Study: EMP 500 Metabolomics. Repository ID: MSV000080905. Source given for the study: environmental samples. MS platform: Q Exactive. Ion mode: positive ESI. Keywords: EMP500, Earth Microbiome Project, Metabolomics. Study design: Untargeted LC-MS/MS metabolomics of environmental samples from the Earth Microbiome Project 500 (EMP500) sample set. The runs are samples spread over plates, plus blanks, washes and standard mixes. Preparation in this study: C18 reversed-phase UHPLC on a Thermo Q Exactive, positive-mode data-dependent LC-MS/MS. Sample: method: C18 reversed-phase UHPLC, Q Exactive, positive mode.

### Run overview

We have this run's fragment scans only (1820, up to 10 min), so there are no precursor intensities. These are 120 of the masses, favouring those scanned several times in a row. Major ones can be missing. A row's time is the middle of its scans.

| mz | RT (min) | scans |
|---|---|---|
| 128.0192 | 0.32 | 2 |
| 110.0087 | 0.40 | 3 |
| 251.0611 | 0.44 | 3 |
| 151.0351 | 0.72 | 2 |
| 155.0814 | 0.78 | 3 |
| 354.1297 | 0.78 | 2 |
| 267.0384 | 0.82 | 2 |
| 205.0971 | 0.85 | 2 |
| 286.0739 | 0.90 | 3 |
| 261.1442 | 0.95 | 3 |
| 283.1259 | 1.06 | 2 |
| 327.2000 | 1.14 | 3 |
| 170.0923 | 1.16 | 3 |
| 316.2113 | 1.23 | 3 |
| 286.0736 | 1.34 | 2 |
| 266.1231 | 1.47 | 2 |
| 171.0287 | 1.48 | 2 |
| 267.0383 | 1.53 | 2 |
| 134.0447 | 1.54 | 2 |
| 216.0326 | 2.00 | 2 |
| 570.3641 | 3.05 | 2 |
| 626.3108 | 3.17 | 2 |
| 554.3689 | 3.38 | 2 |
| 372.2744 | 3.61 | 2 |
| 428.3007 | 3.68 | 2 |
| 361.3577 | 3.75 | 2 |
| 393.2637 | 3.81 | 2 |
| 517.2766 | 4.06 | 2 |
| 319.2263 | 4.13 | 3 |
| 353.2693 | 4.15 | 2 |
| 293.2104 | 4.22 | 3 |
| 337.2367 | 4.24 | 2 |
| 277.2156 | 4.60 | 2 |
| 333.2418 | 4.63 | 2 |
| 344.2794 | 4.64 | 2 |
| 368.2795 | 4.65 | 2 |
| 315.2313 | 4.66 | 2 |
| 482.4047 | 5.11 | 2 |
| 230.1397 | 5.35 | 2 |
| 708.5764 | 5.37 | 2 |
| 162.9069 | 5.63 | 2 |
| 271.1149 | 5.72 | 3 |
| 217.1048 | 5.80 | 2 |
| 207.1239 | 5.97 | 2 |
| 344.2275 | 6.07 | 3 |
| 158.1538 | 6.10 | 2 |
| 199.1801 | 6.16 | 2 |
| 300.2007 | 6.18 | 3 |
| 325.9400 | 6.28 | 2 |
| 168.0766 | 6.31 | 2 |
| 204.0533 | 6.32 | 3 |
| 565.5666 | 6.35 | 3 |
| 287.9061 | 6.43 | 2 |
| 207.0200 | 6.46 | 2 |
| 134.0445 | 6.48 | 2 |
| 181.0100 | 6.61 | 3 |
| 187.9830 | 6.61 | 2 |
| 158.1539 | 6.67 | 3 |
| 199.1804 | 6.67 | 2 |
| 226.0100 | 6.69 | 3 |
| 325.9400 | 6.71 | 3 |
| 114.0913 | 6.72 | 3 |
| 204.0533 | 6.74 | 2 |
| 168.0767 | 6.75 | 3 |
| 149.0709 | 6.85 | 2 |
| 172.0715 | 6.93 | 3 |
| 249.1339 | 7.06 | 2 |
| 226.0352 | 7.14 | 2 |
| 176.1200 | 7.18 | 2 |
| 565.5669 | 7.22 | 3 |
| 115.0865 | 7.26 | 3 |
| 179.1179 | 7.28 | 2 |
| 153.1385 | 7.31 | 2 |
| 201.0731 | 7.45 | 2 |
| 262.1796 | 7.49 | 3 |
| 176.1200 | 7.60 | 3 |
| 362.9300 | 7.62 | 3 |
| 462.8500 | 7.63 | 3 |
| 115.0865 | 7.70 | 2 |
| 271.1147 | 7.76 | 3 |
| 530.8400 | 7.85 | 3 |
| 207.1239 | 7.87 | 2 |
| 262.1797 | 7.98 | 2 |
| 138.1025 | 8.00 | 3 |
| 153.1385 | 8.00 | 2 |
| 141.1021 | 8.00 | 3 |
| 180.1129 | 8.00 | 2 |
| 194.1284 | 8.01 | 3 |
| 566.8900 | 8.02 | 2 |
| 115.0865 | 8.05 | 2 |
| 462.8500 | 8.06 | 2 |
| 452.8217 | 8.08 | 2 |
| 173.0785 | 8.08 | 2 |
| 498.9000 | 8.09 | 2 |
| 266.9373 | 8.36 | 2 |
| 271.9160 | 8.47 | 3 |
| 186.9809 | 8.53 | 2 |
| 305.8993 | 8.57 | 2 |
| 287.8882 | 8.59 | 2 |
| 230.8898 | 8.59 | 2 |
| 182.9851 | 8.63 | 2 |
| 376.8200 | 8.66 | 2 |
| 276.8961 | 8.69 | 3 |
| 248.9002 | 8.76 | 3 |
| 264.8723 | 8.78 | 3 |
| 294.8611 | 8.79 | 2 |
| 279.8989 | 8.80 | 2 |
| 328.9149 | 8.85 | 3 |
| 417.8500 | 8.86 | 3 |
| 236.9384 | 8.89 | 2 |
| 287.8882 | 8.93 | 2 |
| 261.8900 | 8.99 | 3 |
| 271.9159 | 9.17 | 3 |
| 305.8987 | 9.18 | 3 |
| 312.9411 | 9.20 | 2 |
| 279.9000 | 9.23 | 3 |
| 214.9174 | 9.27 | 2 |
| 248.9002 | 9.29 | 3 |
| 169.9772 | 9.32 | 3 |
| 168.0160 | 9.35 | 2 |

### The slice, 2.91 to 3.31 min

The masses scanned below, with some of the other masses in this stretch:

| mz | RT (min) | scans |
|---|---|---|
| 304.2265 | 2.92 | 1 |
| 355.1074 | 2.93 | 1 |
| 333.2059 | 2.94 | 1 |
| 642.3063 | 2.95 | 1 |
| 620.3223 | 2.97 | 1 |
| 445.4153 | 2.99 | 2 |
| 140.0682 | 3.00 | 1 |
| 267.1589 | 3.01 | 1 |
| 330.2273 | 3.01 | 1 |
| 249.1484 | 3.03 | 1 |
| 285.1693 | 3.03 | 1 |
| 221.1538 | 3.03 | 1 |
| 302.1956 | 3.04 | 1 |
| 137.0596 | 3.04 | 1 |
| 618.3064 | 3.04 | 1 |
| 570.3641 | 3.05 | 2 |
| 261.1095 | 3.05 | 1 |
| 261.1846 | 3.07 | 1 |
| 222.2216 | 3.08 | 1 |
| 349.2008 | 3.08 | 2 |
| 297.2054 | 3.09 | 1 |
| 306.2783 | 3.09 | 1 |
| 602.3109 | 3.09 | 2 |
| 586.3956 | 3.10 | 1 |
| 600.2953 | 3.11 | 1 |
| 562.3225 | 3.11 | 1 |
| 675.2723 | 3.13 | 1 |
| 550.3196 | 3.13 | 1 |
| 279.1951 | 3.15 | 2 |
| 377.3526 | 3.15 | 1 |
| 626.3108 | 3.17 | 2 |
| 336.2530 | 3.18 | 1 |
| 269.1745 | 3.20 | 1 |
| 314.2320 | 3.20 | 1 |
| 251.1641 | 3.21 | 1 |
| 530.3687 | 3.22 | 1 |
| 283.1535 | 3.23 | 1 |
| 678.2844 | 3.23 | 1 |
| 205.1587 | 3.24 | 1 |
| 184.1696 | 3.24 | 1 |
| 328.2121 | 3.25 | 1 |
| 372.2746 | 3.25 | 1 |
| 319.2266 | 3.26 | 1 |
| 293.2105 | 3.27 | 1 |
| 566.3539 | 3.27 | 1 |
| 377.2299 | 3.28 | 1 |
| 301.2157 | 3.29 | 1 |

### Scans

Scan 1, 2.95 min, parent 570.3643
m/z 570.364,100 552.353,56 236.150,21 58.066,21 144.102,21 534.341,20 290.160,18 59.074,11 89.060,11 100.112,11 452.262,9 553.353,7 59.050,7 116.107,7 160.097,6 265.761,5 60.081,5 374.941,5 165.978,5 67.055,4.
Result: C30H52NO9+; most likely C30H51NO9 as [M+H]+. No structure assigned. (p = 0.75).
Fragment ions:
- 58.066 C3H8N+
- 59.050 C3H7O+
- 60.081 C3H10N+
- 67.055 C5H7+
- 89.060 C4H9O2+
- 100.112 C6H14N+
- 116.107 C6H14NO+
- 144.102 C7H14NO2+
- 160.097 C7H14NO3+
- 236.150 C10H22NO5+
- 290.160 C13H24NO6+
- 534.341 C30H48NO7+ loss of 2 H2O
- 552.353 C30H50NO8+ loss of H2O
- 570.364 C30H52NO9+ (precursor)

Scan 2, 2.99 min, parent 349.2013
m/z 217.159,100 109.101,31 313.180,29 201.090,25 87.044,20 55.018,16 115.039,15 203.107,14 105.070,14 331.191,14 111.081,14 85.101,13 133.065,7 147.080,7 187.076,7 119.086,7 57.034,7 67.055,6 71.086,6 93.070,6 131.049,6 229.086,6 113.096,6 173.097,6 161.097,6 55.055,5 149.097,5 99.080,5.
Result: Ion formula C20H29O5+; adduct and structure open. (p = 1.00).
Fragment ions:
- 55.018 C3H3O+
- 55.055 C4H7+
- 57.034 C3H5O+
- 67.055 C5H7+
- 71.086 C5H11+
- 85.101 C6H13+
- 87.044 C4H7O2+
- 93.070 C7H9+
- 99.080 C6H11O+
- 105.070 C8H9+
- 109.101 C8H13+
- 111.081 C7H11O+
- 113.096 C7H13O+
- 115.039 C5H7O3+
- 119.086 C9H11+
- 131.049 C9H7O+
- 133.065 C9H9O+
- 147.080 C10H11O+
- 149.097 C10H13O+
- 161.097 C11H13O+
- 173.097 C12H13O+
- 187.076 C12H11O2+
- 201.090 C13H13O2+
- 203.107 C13H15O2+
- 217.159 C15H21O+
- 313.180 C20H25O3+ loss of 2 H2O
- 331.191 C20H27O4+ loss of H2O

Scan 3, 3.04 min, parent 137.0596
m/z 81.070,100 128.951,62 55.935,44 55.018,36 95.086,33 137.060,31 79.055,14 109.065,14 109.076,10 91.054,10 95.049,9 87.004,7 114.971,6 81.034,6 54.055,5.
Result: Ion formula C8H9O2+; adduct and structure open. (p = 1.00).
Fragment ions:
- 55.018 C3H3O+ loss of C5H6O
- 79.055 C6H7+ loss of C2H2O2
- 81.034 C5H5O+ loss of C3H4O
- 81.070 C6H9+ loss of C2O2
- 91.054 C7H7+ loss of CH2O2
- 95.049 C6H7O+ loss of C2H2O
- 109.065 C7H9O+ loss of CO
- 137.060 C8H9O2+ (precursor)

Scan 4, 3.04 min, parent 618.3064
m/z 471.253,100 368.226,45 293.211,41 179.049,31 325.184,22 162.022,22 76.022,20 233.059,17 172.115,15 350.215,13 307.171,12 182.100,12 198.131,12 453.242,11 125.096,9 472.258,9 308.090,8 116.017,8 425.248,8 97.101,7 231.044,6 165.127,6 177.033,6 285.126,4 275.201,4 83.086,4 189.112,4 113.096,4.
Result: By mass alone: 125.096 C8H13O+, 97.101 C7H13+. No formula scored well. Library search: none.

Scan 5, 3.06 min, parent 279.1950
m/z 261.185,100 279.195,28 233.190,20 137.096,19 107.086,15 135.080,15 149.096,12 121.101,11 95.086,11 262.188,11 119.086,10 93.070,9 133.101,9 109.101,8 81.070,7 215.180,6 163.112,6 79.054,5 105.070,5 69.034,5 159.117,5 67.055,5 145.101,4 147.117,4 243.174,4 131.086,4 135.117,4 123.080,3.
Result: Ion formula C17H27O3+; adduct and structure open. (p = 0.99).
Fragment ions:
- 67.055 C5H7+
- 69.034 C4H5O+
- 79.054 C6H7+
- 81.070 C6H9+
- 93.070 C7H9+
- 95.086 C7H11+
- 105.070 C8H9+
- 107.086 C8H11+
- 109.101 C8H13+
- 119.086 C9H11+
- 121.101 C9H13+
- 133.101 C10H13+
- 135.080 C9H11O+
- 137.096 C9H13O+
- 145.101 C11H13+
- 147.117 C11H15+
- 149.096 C10H13O+
- 159.117 C12H15+
- 163.112 C11H15O+
- 215.180 C16H23+ loss of CH2O2 + H2O
- 233.190 C16H25O+ loss of CH2O2
- 243.174 C17H23O+ loss of 2 H2O
- 261.185 C17H25O2+ loss of H2O
- 279.195 C17H27O3+ (precursor)

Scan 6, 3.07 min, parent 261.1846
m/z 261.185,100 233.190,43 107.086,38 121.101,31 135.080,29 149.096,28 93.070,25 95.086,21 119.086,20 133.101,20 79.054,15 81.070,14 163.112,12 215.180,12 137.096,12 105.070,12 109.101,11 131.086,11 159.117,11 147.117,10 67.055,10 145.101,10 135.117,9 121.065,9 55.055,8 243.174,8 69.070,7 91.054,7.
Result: Ion formula C17H25O2+; adduct and structure open. (p = 1.00).
Fragment ions:
- 55.055 C4H7+
- 67.055 C5H7+
- 69.070 C5H9+
- 79.054 C6H7+
- 81.070 C6H9+
- 91.054 C7H7+
- 93.070 C7H9+
- 95.086 C7H11+
- 105.070 C8H9+
- 107.086 C8H11+
- 109.101 C8H13+
- 119.086 C9H11+
- 121.065 C8H9O+
- 121.101 C9H13+
- 131.086 C10H11+
- 133.101 C10H13+
- 135.080 C9H11O+
- 135.117 C10H15+
- 137.096 C9H13O+
- 145.101 C11H13+
- 147.117 C11H15+
- 149.096 C10H13O+
- 159.117 C12H15+
- 163.112 C11H15O+ loss of C6H10O
- 215.180 C16H23+ loss of CH2O2
- 233.190 C16H25O+ loss of CO
- 243.174 C17H23O+ loss of H2O
- 261.185 C17H25O2+ (precursor)

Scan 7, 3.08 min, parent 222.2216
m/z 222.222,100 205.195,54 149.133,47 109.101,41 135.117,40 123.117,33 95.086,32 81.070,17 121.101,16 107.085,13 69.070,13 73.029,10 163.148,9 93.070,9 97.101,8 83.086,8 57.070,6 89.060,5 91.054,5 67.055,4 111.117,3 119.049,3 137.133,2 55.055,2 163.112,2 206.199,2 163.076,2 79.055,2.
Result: Ion formula C15H28N+; adduct and structure open. (p = 1.00).
Fragment ions:
- 55.055 C4H7+
- 57.070 C4H9+
- 67.055 C5H7+
- 69.070 C5H9+
- 81.070 C6H9+
- 83.086 C6H11+
- 91.054 C7H7+
- 93.070 C7H9+
- 95.086 C7H11+
- 97.101 C7H13+
- 107.085 C8H11+
- 109.101 C8H13+
- 111.117 C8H15+
- 121.101 C9H13+
- 123.117 C9H15+ loss of C6H13N
- 135.117 C10H15+ loss of C5H13N
- 137.133 C10H17+ loss of C5H11N
- 149.133 C11H17+ loss of C4H11N
- 163.148 C12H19+ loss of C3H9N
- 205.195 C15H25+ loss of NH3
- 222.222 C15H28N+ (precursor)

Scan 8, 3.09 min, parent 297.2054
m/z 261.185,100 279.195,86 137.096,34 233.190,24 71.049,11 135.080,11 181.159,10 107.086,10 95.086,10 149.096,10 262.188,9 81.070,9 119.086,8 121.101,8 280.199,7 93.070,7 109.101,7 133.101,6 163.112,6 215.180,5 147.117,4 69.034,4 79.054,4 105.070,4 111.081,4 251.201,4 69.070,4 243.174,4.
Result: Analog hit: FA 18:2;O3 | [M+H-H2O]+ | delta -14.0157 | -CH2. Ion formula C17H29O4+. The scaffold is a hypothesis.
Fragment ions:
- 69.034 C4H5O+
- 69.070 C5H9+
- 79.054 C6H7+
- 81.070 C6H9+
- 93.070 C7H9+
- 95.086 C7H11+
- 105.070 C8H9+
- 107.086 C8H11+
- 109.101 C8H13+
- 111.081 C7H11O+
- 119.086 C9H11+
- 121.101 C9H13+
- 133.101 C10H13+
- 135.080 C9H11O+
- 137.096 C9H13O+
- 147.117 C11H15+
- 149.096 C10H13O+
- 163.112 C11H15O+
- 215.180 C16H23+
- 243.174 C17H23O+ loss of 3 H2O
- 261.185 C17H25O2+ loss of 2 H2O
- 279.195 C17H27O3+ loss of H2O

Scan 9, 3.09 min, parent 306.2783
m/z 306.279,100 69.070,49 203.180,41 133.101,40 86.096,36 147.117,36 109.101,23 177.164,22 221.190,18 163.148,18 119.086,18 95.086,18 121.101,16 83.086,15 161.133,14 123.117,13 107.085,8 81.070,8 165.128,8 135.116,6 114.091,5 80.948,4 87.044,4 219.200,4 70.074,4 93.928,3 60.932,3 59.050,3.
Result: Ion formula C20H36NO+; adduct and structure open. (p = 0.98).
Fragment ions:
- 59.050 C3H7O+
- 69.070 C5H9+
- 81.070 C6H9+
- 83.086 C6H11+
- 86.096 C5H12N+
- 95.086 C7H11+
- 107.085 C8H11+
- 109.101 C8H13+
- 114.091 C6H12NO+
- 119.086 C9H11+
- 121.101 C9H13+
- 123.117 C9H15+
- 133.101 C10H13+
- 135.116 C10H15+
- 147.117 C11H15+
- 161.133 C12H17+
- 163.148 C12H19+
- 165.128 C11H17O+
- 177.164 C13H21+
- 203.180 C15H23+
- 221.190 C15H25O+ loss of C5H11N
- 306.279 C20H36NO+ (precursor)

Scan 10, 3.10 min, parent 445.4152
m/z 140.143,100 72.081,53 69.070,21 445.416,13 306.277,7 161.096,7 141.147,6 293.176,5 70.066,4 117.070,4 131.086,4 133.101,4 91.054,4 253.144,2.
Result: [M+H]+ of C29H52N2O; best candidate, uncertain: CC(C)=CCNCCCCN(CC=C(C)C)CC1C(C)=CCC2C(C)(C)C(O)CCC12C. (p = 0.55).
Chance of each structure for C29H52N2O [M+H]+:
- CC(C)=CCNCCCCN(CC=C(C)C)CC1C(C)=CCC2C(C)(C)C(O)CCC12C (0.55)
- something else (0.45)
Fragment ions:
- 69.070 C5H9+
- 70.066 C4H8N+
- 72.081 C4H10N+
- 117.070 C9H9+
- 140.143 C9H18N+
- 161.096 C11H13O+
- 445.416 C29H53N2O+ (precursor)

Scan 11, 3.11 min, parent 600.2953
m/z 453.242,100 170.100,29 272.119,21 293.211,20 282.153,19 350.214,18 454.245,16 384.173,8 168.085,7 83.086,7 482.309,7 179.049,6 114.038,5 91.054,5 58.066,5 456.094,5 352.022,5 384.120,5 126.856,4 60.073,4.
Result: By mass alone: 91.054 C7H7+, 83.086 C6H11+, 58.066 C3H8N+. No formula scored well. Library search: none.

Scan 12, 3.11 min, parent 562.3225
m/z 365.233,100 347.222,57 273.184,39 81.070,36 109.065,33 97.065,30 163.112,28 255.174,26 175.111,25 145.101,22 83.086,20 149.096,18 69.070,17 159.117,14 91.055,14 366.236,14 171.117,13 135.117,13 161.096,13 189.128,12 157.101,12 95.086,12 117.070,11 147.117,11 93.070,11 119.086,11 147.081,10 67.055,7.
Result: C27H48NO11+; most likely C27H44O11 as [M+NH4]+. No structure assigned. (p = 0.98).
Fragment ions:
- 67.055 C5H7+
- 69.070 C5H9+
- 81.070 C6H9+
- 83.086 C6H11+
- 91.055 C7H7+
- 93.070 C7H9+
- 95.086 C7H11+
- 97.065 C6H9O+
- 109.065 C7H9O+
- 117.070 C9H9+
- 119.086 C9H11+
- 135.117 C10H15+
- 145.101 C11H13+
- 147.081 C10H11O+
- 147.117 C11H15+
- 149.096 C10H13O+
- 157.101 C12H13+
- 159.117 C12H15+
- 161.096 C11H13O+
- 163.112 C11H15O+
- 171.117 C13H15+
- 175.111 C12H15O+
- 189.128 C13H17O+
- 255.174 C18H23O+
- 273.184 C18H25O2+
- 365.233 C21H33O5+

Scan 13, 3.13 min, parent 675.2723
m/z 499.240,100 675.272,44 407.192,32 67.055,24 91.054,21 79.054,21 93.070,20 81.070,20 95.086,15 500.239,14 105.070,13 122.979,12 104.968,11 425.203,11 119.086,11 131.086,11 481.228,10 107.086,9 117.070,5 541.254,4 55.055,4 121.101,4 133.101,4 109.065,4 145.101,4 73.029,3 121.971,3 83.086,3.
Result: Neutral losses: C6H8O6 to 499.240. By mass alone: 131.086 C10H11+, 119.086 C9H11+, 107.086 C8H11+, 105.070 C8H9+, 95.086 C7H11+, 93.070 C7H9+, 91.054 C7H7+, 81.070 C6H9+, 79.054 C6H7+, 67.055 C5H7+. Commonly read as 91.054 (benzyl or tropylium), though other structures fit. No formula scored well. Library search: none.

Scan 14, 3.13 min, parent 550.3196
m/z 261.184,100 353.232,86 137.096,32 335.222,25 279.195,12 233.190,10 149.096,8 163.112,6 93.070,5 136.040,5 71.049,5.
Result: C26H48NO11+; most likely C26H44O11 as [M+NH4]+. No structure assigned. (p = 0.98).
Fragment ions:
- 71.049 C4H7O+
- 93.070 C7H9+
- 137.096 C9H13O+
- 149.096 C10H13O+
- 163.112 C11H15O+
- 233.190 C16H25O+
- 261.184 C17H25O2+
- 279.195 C17H27O3+
- 353.232 C20H33O5+

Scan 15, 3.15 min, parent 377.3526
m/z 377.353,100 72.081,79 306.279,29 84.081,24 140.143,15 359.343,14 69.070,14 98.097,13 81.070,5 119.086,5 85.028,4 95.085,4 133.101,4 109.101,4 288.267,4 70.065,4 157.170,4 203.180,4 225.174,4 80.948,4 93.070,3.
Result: C24H45N2O+; most likely C24H44N2O as [M+H]+. No structure assigned. (p = 0.94).
Fragment ions:
- 69.070 C5H9+
- 70.065 C4H8N+
- 72.081 C4H10N+
- 81.070 C6H9+
- 84.081 C5H10N+
- 93.070 C7H9+
- 95.085 C7H11+
- 98.097 C6H12N+
- 109.101 C8H13+
- 119.086 C9H11+
- 133.101 C10H13+
- 140.143 C9H18N+
- 157.170 C9H21N2+
- 203.180 C15H23+
- 306.279 C20H36NO+ loss of C4H9N
- 359.343 C24H43N2+ loss of H2O
- 377.353 C24H45N2O+ (precursor)

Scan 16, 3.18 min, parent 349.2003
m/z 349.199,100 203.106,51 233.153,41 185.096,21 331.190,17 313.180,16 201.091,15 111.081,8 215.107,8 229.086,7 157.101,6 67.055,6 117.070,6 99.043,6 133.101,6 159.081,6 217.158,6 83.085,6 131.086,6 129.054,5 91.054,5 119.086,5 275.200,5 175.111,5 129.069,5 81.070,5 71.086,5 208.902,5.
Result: Ion formula C20H29O5+; adduct and structure open. (p = 1.00).
Fragment ions:
- 67.055 C5H7+
- 71.086 C5H11+
- 81.070 C6H9+
- 83.085 C6H11+
- 91.054 C7H7+
- 99.043 C5H7O2+
- 111.081 C7H11O+
- 117.070 C9H9+
- 119.086 C9H11+
- 129.054 C6H9O3+
- 129.069 C10H9+
- 131.086 C10H11+
- 133.101 C10H13+
- 157.101 C12H13+
- 159.081 C11H11O+
- 175.111 C12H15O+
- 185.096 C13H13O+
- 201.091 C13H13O2+
- 203.106 C13H15O2+
- 215.107 C14H15O2+
- 217.158 C15H21O+
- 233.153 C15H21O2+
- 275.200 C18H27O2+ loss of C2H2O3
- 313.180 C20H25O3+ loss of 2 H2O
- 331.190 C20H27O4+ loss of H2O
- 349.199 C20H29O5+ (precursor)

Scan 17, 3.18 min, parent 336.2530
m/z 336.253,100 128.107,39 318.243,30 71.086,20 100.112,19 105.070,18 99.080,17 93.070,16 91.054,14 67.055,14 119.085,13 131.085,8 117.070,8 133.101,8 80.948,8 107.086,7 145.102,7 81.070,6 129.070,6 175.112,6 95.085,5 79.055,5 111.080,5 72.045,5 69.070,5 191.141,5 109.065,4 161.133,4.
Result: Ion formula C20H34NO3+; adduct and structure open. (p = 1.00).
Fragment ions:
- 67.055 C5H7+
- 69.070 C5H9+
- 71.086 C5H11+
- 72.045 C3H6NO+
- 79.055 C6H7+
- 81.070 C6H9+
- 91.054 C7H7+
- 93.070 C7H9+
- 95.085 C7H11+
- 99.080 C6H11O+
- 100.112 C6H14N+
- 105.070 C8H9+
- 107.086 C8H11+
- 109.065 C7H9O+
- 111.080 C7H11O+
- 117.070 C9H9+
- 119.085 C9H11+
- 128.107 C7H14NO+
- 129.070 C10H9+
- 131.085 C10H11+
- 133.101 C10H13+
- 145.102 C11H13+
- 161.133 C12H17+
- 175.112 C12H15O+
- 318.243 C20H32NO2+ loss of H2O
- 336.253 C20H34NO3+ (precursor)

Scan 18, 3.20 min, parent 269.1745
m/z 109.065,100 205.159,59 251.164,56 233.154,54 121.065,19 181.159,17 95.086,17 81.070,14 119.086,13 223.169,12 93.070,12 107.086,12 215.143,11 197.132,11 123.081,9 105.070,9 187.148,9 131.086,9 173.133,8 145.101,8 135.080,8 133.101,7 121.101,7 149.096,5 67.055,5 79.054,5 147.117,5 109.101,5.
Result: Ion formula C15H25O4+; adduct and structure open. (p = 1.00).
Fragment ions:
- 67.055 C5H7+
- 79.054 C6H7+
- 81.070 C6H9+
- 93.070 C7H9+
- 95.086 C7H11+
- 105.070 C8H9+
- 107.086 C8H11+
- 109.065 C7H9O+
- 109.101 C8H13+
- 119.086 C9H11+
- 121.065 C8H9O+
- 121.101 C9H13+
- 123.081 C8H11O+
- 131.086 C10H11+
- 133.101 C10H13+
- 135.080 C9H11O+
- 145.101 C11H13+
- 147.117 C11H15+
- 149.096 C10H13O+
- 173.133 C13H17+
- 181.159 C12H21O+ loss of C3H4O3
- 187.148 C14H19+
- 197.132 C15H17+
- 205.159 C14H21O+ loss of CH2O2 + H2O
- 215.143 C15H19O+ loss of 3 H2O
- 223.169 C14H23O2+ loss of CH2O2
- 233.154 C15H21O2+ loss of 2 H2O
- 251.164 C15H23O3+ loss of H2O

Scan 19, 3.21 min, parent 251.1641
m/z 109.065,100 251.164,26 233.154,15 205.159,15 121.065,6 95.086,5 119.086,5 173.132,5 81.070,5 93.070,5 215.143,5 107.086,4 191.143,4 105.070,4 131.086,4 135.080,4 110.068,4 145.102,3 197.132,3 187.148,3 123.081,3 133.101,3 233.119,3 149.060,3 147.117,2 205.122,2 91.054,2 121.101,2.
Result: Ion formula C15H23O3+; adduct and structure open. (p = 1.00).
Fragment ions:
- 81.070 C6H9+
- 93.070 C7H9+
- 95.086 C7H11+
- 107.086 C8H11+
- 109.065 C7H9O+
- 119.086 C9H11+
- 121.065 C8H9O+
- 173.132 C13H17+ loss of C2H6O3
- 191.143 C13H19O+ loss of C2H4O2
- 205.159 C14H21O+ loss of CH2O2
- 215.143 C15H19O+ loss of 2 H2O
- 233.154 C15H21O2+ loss of H2O
- 251.164 C15H23O3+ (precursor)

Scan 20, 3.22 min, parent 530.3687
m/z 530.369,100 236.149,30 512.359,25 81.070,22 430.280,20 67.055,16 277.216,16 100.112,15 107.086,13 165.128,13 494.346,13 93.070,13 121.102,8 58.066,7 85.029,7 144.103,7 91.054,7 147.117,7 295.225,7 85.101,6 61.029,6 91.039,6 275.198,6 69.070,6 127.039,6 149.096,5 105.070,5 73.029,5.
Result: Ion formula probably C28H52NO8+. (p = 0.81).
Fragment ions:
- 58.066 C3H8N+
- 61.029 C2H5O2+
- 67.055 C5H7+
- 69.070 C5H9+
- 73.029 C3H5O2+
- 81.070 C6H9+
- 85.029 C4H5O2+
- 85.101 C6H13+
- 91.039 C3H7O3+
- 91.054 C7H7+
- 93.070 C7H9+
- 100.112 C6H14N+
- 105.070 C8H9+
- 107.086 C8H11+
- 121.102 C9H13+
- 127.039 C6H7O3+
- 144.103 C7H14NO2+
- 147.117 C11H15+
- 149.096 C10H13O+
- 165.128 C11H17O+
- 236.149 C10H22NO5+
- 277.216 C18H29O2+
- 295.225 C18H31O3+
- 430.280 C22H40NO7+
- 494.346 C28H48NO6+ loss of 2 H2O
- 512.359 C28H50NO7+ loss of H2O
- 530.369 C28H52NO8+ (precursor)

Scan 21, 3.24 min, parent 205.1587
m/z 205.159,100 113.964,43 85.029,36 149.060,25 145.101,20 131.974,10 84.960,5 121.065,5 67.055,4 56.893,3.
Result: Ion formula C14H21O+; adduct and structure open. A better scan would help confirm this.

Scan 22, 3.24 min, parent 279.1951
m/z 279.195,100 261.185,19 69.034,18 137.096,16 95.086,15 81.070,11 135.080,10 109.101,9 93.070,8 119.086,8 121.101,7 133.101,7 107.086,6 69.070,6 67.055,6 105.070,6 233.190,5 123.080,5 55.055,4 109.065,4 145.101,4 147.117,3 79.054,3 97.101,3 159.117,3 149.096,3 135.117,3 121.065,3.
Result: Ion formula C17H27O3+; adduct and structure open. (p = 0.99).
Fragment ions:
- 55.055 C4H7+
- 67.055 C5H7+
- 69.034 C4H5O+
- 69.070 C5H9+
- 79.054 C6H7+
- 81.070 C6H9+
- 93.070 C7H9+
- 95.086 C7H11+
- 97.101 C7H13+
- 105.070 C8H9+
- 107.086 C8H11+
- 109.065 C7H9O+
- 109.101 C8H13+
- 119.086 C9H11+
- 121.065 C8H9O+
- 121.101 C9H13+
- 123.080 C8H11O+
- 133.101 C10H13+
- 135.080 C9H11O+
- 135.117 C10H15+
- 137.096 C9H13O+
- 145.101 C11H13+
- 147.117 C11H15+
- 149.096 C10H13O+
- 159.117 C12H15+
- 233.190 C16H25O+ loss of CH2O2
- 261.185 C17H25O2+ loss of H2O
- 279.195 C17H27O3+ (precursor)

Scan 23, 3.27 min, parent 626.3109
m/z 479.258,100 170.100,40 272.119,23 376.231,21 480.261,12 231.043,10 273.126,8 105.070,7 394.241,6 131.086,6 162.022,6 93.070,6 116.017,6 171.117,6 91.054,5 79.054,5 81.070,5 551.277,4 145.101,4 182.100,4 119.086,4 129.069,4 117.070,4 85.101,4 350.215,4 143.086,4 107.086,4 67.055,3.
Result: Ion formula probably C30H48N3O9S+. A better scan would help confirm this. (p = 0.82).
Fragment ions:
- 79.054 C6H7+
- 81.070 C6H9+
- 91.054 C7H7+
- 93.070 C7H9+
- 105.070 C8H9+
- 116.017 C4H6NOS+
- 119.086 C9H11+
- 131.086 C10H11+
- 145.101 C11H13+
- 162.022 C5H8NO3S+
- 170.100 C9H16NS+
- 171.117 C13H15+
- 182.100 C10H16NS+
- 272.119 C18H14N3+
- 376.231 C22H34NO2S+
- 394.241 C22H36NO3S+
- 479.258 C25H39N2O5S+
- 551.277 C28H43N2O7S+ loss of C2H5NO2

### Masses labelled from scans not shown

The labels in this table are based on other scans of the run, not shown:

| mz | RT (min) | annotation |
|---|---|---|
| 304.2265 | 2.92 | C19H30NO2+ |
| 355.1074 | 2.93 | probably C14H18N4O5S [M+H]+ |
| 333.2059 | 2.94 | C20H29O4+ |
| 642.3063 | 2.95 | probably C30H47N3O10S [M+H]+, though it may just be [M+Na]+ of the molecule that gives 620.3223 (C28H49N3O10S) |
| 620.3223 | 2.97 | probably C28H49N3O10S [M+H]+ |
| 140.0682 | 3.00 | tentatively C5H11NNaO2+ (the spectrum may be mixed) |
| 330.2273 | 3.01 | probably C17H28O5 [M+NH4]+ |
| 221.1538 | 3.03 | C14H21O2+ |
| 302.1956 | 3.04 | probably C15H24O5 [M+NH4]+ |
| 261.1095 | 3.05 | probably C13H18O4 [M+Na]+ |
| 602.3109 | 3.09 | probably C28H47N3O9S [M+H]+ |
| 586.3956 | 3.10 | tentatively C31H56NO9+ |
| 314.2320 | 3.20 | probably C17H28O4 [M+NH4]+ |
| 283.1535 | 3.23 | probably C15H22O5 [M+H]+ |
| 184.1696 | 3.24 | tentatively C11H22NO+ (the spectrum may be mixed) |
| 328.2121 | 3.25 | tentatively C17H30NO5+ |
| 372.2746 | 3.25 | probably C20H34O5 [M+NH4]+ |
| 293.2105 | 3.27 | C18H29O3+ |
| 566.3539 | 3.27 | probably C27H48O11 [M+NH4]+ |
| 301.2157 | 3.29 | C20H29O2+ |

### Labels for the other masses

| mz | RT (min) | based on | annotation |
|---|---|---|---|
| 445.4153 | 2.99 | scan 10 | tentatively CC(C)=CCNCCCCN(CC=C(C)C)CC1C(C)=CCC2C(C)(C)C(O)CCC12C, C29H52N2O [M+H]+ |
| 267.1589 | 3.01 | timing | probably [M+H-H2O]+ of the molecule that gives 302.1956 (C15H24O5) |
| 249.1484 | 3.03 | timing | probably [M+H-2H2O]+ of the molecule that gives 302.1956 (C15H24O5) |
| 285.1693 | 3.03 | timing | probably [M+H]+ of the molecule that gives 302.1956 (C15H24O5) |
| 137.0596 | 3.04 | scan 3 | C8H9O2+ |
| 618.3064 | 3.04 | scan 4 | no label |
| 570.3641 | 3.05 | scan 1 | probably C30H51NO9 [M+H]+ |
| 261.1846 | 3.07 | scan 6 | C17H25O2+ |
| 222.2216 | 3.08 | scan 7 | C15H28N+ |
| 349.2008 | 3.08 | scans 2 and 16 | C20H29O5+ |
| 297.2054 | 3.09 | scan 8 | C17H29O4+ |
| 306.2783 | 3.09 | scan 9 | C20H36NO+ |
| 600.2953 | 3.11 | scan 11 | no label |
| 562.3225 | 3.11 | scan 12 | probably C27H44O11 [M+NH4]+ |
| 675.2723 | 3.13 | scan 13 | no label |
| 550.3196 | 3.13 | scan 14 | probably C26H44O11 [M+NH4]+ |
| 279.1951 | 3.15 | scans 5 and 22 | C17H27O3+ |
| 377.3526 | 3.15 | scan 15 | probably C24H44N2O [M+H]+ |
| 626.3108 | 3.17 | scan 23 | tentatively C30H48N3O9S+ |
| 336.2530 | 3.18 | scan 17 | C20H34NO3+ |
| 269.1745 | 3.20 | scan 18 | C15H25O4+ |
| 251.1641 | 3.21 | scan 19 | C15H23O3+ |
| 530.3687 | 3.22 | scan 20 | tentatively C28H52NO8+ |
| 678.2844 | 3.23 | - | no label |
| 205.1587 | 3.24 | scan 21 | probably C14H21O+ |
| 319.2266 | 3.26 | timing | probably [M+H-2H2O]+ of the molecule that gives 372.2746 (C20H34O5) |
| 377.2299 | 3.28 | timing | probably [M+Na]+ of the molecule that gives 372.2746 (C20H34O5) |

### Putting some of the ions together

- At 3.04 min, 4 masses probably come from one molecule, C15H24O5: 302.1956 [M+NH4]+, 285.1693 [M+H]+, 267.1589 [M+H-H2O]+ and 249.1484 [M+H-2H2O]+.
- At 3.25 min, 3 masses probably come from one molecule, C20H34O5: 372.2746 [M+NH4]+, 377.2299 [M+Na]+ and 319.2266 [M+H-2H2O]+.